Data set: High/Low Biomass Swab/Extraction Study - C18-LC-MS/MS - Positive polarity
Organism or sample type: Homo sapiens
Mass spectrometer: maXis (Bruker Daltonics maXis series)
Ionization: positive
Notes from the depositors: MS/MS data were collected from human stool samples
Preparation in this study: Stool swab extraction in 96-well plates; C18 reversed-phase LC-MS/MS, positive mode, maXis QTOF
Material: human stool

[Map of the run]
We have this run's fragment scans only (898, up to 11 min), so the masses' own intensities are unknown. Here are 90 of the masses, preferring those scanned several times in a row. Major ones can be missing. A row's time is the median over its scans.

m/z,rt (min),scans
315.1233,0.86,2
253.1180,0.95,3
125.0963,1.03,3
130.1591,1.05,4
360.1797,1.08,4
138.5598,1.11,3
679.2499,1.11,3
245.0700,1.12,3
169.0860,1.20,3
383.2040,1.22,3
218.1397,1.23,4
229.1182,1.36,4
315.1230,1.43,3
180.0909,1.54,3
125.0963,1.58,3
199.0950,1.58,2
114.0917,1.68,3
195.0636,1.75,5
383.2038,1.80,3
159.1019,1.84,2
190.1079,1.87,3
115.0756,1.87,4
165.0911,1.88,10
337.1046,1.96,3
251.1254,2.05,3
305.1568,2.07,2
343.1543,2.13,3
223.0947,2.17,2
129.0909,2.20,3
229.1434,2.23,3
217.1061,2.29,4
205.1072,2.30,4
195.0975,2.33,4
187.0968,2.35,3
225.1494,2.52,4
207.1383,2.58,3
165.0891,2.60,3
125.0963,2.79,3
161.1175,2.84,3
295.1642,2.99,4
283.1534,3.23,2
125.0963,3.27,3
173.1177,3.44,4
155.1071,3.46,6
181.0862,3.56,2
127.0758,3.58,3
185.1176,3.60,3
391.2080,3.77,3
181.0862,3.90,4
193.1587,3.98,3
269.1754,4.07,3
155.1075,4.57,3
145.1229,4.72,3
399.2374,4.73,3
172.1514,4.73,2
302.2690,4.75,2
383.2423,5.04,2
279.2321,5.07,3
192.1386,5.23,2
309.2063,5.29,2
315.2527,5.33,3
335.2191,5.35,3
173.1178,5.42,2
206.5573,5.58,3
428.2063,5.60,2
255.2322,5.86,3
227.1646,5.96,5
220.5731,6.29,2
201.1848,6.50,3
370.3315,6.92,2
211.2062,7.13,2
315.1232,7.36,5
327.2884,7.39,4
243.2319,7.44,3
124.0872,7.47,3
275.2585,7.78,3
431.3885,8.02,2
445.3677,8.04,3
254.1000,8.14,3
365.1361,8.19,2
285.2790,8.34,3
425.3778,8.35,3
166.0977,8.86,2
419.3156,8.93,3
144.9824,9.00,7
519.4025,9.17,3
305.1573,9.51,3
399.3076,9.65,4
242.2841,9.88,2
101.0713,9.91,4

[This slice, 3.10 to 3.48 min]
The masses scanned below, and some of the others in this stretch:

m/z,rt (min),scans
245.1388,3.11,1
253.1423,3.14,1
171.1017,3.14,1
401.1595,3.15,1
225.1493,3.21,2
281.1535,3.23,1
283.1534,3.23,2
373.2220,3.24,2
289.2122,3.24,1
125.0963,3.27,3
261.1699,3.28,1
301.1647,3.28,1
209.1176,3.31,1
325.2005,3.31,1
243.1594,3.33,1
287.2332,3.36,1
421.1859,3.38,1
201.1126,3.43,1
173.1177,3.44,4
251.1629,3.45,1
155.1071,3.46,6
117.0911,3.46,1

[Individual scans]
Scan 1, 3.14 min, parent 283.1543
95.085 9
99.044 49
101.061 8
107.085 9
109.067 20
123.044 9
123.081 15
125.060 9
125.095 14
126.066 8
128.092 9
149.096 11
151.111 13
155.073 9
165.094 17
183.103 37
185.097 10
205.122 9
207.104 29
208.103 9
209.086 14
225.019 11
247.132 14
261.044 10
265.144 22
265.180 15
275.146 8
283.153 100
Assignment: Likely formula C15H22O5 ([M+H]+, ion C15H23O5+). Confidence 0.83.
Ranked candidates for C15H22O5 [M+H]+: 2,5,8,11,14-Pentadecanepentone, CC(=O)CCC(=O)CCC(=O)CCC(=O)CCC(C)=O 0.08 | Pleurospiroketal A, C=C1C2CCC(C)(O)C(O)C2OC12OC(C)(C)CC2=O 0.05 | 4,4-bis(2-oxopropyl)nonane-2,5,8-trione, CC(=O)CCC(=O)C(CC(C)=O)(CC(C)=O)CC(C)=O 0.05 | artemisinin, CC1CCC2C(C)C(=O)OC3OC4(C)CCC1C32OO4 0.03 | something else 0.79
Peak assignments: 283.153 C15H23O5+ (precursor) | 265.144 C15H21O4+ (loss of H2O) | 247.132 C15H19O3+ (loss of 2 H2O) | 205.122 C13H17O2+ (loss of C2H6O3) | 185.097 C13H13O+ | 183.103 C10H15O3+ | 151.111 C10H15O+ | 149.096 C10H13O+ | 125.095 C8H13O+ | 125.060 C7H9O2+ | 123.081 C8H11O+ | 123.044 C7H7O2+ | 107.085 C8H11+ | 101.061 C5H9O2+ | 99.044 C5H7O2+ | 95.085 C7H11+

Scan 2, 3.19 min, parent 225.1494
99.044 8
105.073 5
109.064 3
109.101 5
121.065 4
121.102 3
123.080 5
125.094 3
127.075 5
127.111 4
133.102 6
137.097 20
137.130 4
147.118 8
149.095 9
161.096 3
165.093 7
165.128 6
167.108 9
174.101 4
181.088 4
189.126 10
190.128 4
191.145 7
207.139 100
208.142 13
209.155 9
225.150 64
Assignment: Likely formula C13H20O3 ([M+H]+, ion C13H21O3+). Confidence 0.92.
Peak assignments: 225.150 C13H21O3+ (precursor) | 207.139 C13H19O2+ (loss of H2O) | 189.126 C13H17O+ (loss of 2 H2O) | 167.108 C10H15O2+ (loss of C3H6O) | 165.128 C11H17O+ (loss of C2H4O2) | 149.095 C10H13O+ (loss of C3H8O2) | 147.118 C11H15+ (loss of C2H6O3) | 137.097 C9H13O+ (loss of C4H8O2) | 133.102 C10H13+ (loss of C3H8O3) | 127.111 C8H15O+ (loss of C5H6O2) | 127.075 C7H11O2+ (loss of C6H10O) | 123.080 C8H11O+ | 109.101 C8H13+ | 99.044 C5H7O2+

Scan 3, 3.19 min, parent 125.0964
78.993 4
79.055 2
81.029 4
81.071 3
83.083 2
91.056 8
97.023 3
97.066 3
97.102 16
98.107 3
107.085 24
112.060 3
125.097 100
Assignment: Ion formula C8H13O+; adduct and structure open. Confidence 1.00.
Peak assignments: 125.097 C8H13O+ (precursor) | 107.085 C8H11+ (loss of H2O) | 97.102 C7H13+ (loss of CO) | 97.066 C6H9O+ (loss of C2H4) | 81.071 C6H9+ (loss of C2H4O) | 79.055 C6H7+ (loss of C2H6O)

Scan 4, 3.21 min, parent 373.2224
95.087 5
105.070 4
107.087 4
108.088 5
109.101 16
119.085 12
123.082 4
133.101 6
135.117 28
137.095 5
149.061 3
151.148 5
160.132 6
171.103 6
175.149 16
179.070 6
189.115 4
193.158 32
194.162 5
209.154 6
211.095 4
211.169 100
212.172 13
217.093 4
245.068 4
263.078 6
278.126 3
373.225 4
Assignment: [M+H]+ of C19H32O7; a weak lead is CC1=C(CCC(C)OC2OC(CO)C(O)C(O)C2O)C(C)(C)CC(=O)C1 or something close to it. Confidence 0.54. Class: Fatty Acyls.
Peak assignments: 373.225 C19H33O7+ (precursor) | 211.169 C13H23O2+ | 209.154 C13H21O2+ | 193.158 C13H21O+ | 179.070 C10H11O3+ | 175.149 C13H19+ | 171.103 C9H15O3+ | 151.148 C11H19+ | 135.117 C10H15+ | 133.101 C10H13+ | 119.085 C9H11+ | 109.101 C8H13+ | 107.087 C8H11+ | 95.087 C7H11+

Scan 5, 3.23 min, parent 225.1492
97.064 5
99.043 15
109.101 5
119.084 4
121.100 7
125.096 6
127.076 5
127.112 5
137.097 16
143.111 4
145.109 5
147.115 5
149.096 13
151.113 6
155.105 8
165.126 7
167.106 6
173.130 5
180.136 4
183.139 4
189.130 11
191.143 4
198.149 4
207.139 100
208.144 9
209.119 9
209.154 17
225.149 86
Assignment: Ion formula C13H21O3+; adduct and structure open. Confidence 1.00.
Peak assignments: 225.149 C13H21O3+ (precursor) | 209.119 C12H17O3+ (loss of CH4) | 207.139 C13H19O2+ (loss of H2O) | 183.139 C11H19O2+ (loss of C2H2O) | 167.106 C10H15O2+ (loss of C3H6O) | 151.113 C10H15O+ (loss of C3H6O2) | 149.096 C10H13O+ (loss of C3H8O2) | 137.097 C9H13O+ (loss of C4H8O2) | 127.112 C8H15O+ (loss of C5H6O2) | 127.076 C7H11O2+ (loss of C6H10O) | 125.096 C8H13O+ | 109.101 C8H13+ | 99.043 C5H7O2+ | 97.064 C6H9O+

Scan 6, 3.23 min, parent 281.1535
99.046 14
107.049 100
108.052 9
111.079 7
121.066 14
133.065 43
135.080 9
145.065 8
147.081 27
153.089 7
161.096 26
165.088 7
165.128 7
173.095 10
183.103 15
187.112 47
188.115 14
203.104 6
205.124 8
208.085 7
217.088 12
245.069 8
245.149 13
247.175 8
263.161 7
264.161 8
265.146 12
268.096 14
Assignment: Candidate ion formulas, none certain: C19H21O2+ 0.81. Under C19H21O2+: assigned product ions: 205.124 C13H17O2+, 187.112 C13H15O+, 173.095 C12H13O+, 165.128 C11H17O+, 161.096 C11H13O+, 147.081 C10H11O+, 145.065 C10H9O+, 135.080 C9H11O+, 133.065 C9H9O+, 121.066 C8H9O+, 107.049 C7H7O+, 99.046 C5H7O2+.

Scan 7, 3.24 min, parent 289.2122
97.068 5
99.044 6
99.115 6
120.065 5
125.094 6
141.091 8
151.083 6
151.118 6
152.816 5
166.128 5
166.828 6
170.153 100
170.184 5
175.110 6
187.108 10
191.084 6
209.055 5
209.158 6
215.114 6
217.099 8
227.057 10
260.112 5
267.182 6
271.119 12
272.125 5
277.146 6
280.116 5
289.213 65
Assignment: Best ion formula, uncertain: C14H29N2O4+. Confidence 0.57.
Ranked candidates for C14H28N2O4 [M+H]+: 2-[2-hydroxyethyl-[2-(octanoylamino)ethyl]amino]acetic acid, CCCCCCCC(=O)NCCN(CCO)CC(=O)O 0.38 | something else 0.62
Peak assignments: 289.213 C14H29N2O4+ (precursor) | 187.108 C8H15N2O3+ | 170.153 C10H20NO+ | 141.091 C8H13O2+ | 120.065 C4H10NO3+ | 99.115 C7H15+ | 99.044 C5H7O2+

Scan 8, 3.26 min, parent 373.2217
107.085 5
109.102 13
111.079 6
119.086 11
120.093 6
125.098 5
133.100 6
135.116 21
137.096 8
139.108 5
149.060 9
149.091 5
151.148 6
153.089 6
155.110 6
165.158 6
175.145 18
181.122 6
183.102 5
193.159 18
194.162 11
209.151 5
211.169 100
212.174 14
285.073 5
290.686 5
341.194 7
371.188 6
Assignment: [M+H]+ of C19H32O7; a weak lead is CC1=C(CCC(C)OC2OC(CO)C(O)C(O)C2O)C(C)(C)CC(=O)C1 or something close to it. Confidence 0.52. Class: Fatty Acyls.
Peak assignments: 341.194 C18H29O6+ (loss of CH4O) | 211.169 C13H23O2+ | 193.159 C13H21O+ | 183.102 C10H15O3+ | 181.122 C11H17O2+ | 151.148 C11H19+ | 149.060 C9H9O2+ | 137.096 C9H13O+ | 135.116 C10H15+ | 133.100 C10H13+ | 119.086 C9H11+ | 111.079 C7H11O+ | 109.102 C8H13+ | 107.085 C8H11+

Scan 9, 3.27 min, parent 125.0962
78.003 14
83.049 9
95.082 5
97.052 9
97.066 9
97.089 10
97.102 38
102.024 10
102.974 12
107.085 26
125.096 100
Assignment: Ion formula C8H13O+; adduct and structure open. Confidence 0.98.
Ranked candidates for C8H12O [M+H]+: 2,3,5-trimethylcyclopent-3-en-1-one, CC1=CC(C)C(=O)C1C 0.16 | 5-Methyl-3-methylene-5-hexen-2-one, C=C(C)CC(=C)C(C)=O 0.06 | something else 0.78
Peak assignments: 125.096 C8H13O+ (precursor) | 107.085 C8H11+ (loss of H2O) | 97.102 C7H13+ (loss of CO) | 97.066 C6H9O+ (loss of C2H4) | 83.049 C5H7O+ (loss of C3H6)

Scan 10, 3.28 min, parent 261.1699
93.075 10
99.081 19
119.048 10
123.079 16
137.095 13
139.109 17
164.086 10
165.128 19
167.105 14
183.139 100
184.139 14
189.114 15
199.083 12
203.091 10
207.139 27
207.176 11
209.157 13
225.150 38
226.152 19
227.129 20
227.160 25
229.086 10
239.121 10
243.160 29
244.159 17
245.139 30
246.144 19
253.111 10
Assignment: Best ion formula, uncertain: C13H25O5+. Confidence 0.74.
Peak assignments: 245.139 C12H21O5+ (loss of CH4) | 243.160 C13H23O4+ (loss of H2O) | 227.129 C12H19O4+ | 225.150 C13H21O3+ (loss of 2 H2O) | 207.139 C13H19O2+ (loss of 3 H2O) | 203.091 C9H15O5+ (loss of C4H10) | 189.114 C9H17O4+ (loss of C4H8O) | 183.139 C11H19O2+ (loss of C2H6O3) | 167.105 C10H15O2+ | 165.128 C11H17O+ | 137.095 C9H13O+ | 123.079 C8H11O+ | 99.081 C6H11O+

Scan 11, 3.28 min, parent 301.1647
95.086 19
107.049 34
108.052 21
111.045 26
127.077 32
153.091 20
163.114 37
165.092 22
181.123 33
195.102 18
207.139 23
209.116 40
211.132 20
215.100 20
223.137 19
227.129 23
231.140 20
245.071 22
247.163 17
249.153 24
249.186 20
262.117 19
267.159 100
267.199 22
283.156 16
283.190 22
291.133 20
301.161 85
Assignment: Neutral losses: H2O to 283.156. Small ions: 127.077 C7H11O2+, 111.045 C6H7O2+, 95.086 C7H11+.

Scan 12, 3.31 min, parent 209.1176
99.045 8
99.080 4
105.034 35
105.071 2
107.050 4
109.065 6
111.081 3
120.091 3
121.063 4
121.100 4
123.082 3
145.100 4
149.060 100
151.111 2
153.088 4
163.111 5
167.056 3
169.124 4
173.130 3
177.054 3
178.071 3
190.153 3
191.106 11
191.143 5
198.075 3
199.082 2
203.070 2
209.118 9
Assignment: Ion formula C12H17O3+; adduct and structure open. Confidence 1.00.
Peak assignments: 209.118 C12H17O3+ (precursor) | 191.106 C12H15O2+ (loss of H2O) | 163.111 C11H15O+ (loss of CH2O2) | 149.060 C9H9O2+ (loss of C3H8O) | 145.100 C11H13+ (loss of CH2O2 + H2O) | 121.100 C9H13+ (loss of C3H4O3) | 109.065 C7H9O+ | 105.034 C7H5O+ | 99.080 C6H11O+ | 99.045 C5H7O2+

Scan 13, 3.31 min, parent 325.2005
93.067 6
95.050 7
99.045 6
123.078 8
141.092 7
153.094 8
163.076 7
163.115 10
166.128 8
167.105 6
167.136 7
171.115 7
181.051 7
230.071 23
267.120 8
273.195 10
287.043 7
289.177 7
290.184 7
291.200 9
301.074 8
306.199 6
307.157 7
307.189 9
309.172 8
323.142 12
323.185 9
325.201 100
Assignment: Neutral losses: H2O to 307.189, 2 H2O to 289.177. Small ions: 141.092 C8H13O2+, 99.045 C5H7O2+.

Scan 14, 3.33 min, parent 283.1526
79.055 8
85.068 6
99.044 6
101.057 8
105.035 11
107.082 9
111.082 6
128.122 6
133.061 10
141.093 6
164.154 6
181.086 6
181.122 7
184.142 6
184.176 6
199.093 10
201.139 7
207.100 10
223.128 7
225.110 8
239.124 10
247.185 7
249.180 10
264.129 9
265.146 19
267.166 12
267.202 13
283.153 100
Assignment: Best ion formula, uncertain: C15H23O5+. A better scan would help confirm this.

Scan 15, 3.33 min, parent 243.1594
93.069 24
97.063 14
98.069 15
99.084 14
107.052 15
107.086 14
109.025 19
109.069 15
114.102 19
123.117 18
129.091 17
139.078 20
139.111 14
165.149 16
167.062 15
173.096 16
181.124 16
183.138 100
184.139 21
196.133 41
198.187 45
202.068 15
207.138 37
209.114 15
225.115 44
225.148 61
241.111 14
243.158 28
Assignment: Best ion formula, uncertain: C13H23O4+.

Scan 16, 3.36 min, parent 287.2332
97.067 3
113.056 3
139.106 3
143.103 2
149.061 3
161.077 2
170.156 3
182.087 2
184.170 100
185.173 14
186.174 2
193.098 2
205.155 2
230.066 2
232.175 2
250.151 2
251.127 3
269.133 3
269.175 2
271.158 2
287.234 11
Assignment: [M+H]+ of C15H30N2O3, probably carboxymethyl-dimethyl-[3-(octanoylamino)propyl]azanium, CCCCCCCC(=O)NCCC[N+](C)(C)CC(=O)[O-]. A better scan would help confirm this. Confidence 0.77.
Ranked candidates for C15H30N2O3 [M+H]+: carboxymethyl-dimethyl-[3-(octanoylamino)propyl]azanium, CCCCCCCC(=O)NCCC[N+](C)(C)CC(=O)[O-] 0.77 | something else 0.23
Peak assignments: 287.234 C15H31N2O3+ (precursor) | 184.170 C11H22NO+

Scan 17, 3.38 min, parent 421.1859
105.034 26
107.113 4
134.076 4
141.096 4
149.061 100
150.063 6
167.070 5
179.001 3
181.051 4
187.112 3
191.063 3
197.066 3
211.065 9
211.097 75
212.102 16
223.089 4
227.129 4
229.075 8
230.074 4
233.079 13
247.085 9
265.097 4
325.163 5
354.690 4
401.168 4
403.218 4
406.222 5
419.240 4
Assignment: Ion formula C22H29O8+; adduct and structure open. Confidence 1.00. Class: Benzene and substituted derivatives.
Peak assignments: 325.163 C17H25O6+ (loss of C5H4O2) | 233.079 C13H13O4+ | 227.129 C12H19O4+ | 211.097 C11H15O4+ | 167.070 C9H11O3+ | 149.061 C9H9O2+ | 105.034 C7H5O+

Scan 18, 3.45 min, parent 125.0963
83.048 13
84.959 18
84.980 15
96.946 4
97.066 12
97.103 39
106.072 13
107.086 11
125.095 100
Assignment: Likely formula C8H12O ([M+H]+, ion C8H13O+).

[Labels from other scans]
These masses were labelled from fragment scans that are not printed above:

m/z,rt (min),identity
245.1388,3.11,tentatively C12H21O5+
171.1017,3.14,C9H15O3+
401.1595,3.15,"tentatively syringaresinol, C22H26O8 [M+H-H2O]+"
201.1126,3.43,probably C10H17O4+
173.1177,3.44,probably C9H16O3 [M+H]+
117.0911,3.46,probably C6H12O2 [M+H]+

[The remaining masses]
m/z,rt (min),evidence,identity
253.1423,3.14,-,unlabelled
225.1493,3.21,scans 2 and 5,probably C13H20O3 [M+H]+
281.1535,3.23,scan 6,unlabelled
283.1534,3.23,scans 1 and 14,probably C15H22O5 [M+H]+
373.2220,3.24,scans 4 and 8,"tentatively CC1=C(CCC(C)OC2OC(CO)C(O)C(O)C2O)C(C)(C)CC(=O)C1 or an isomer, C19H32O7 [M+H]+"
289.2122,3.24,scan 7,tentatively C14H29N2O4+
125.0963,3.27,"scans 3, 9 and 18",probably C8H12O [M+H]+
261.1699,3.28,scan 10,tentatively C13H25O5+
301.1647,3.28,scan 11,unlabelled
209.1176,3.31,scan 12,C12H17O3+
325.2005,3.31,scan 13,unlabelled
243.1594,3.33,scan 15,tentatively C13H23O4+
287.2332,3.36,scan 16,"likely carboxymethyl-dimethyl-[3-(octanoylamino)propyl]azanium, C15H30N2O3 [M+H]+, usually a lab contaminant"
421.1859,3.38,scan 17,C22H29O8+
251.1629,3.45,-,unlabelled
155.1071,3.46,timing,probably [M+H-H2O]+ of the molecule that gives 173.1177 (C9H16O3)

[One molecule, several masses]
- At 3.44 min, 2 masses probably come from one molecule, C9H16O3: 173.1177 [M+H]+ and 155.1071 [M+H-H2O]+.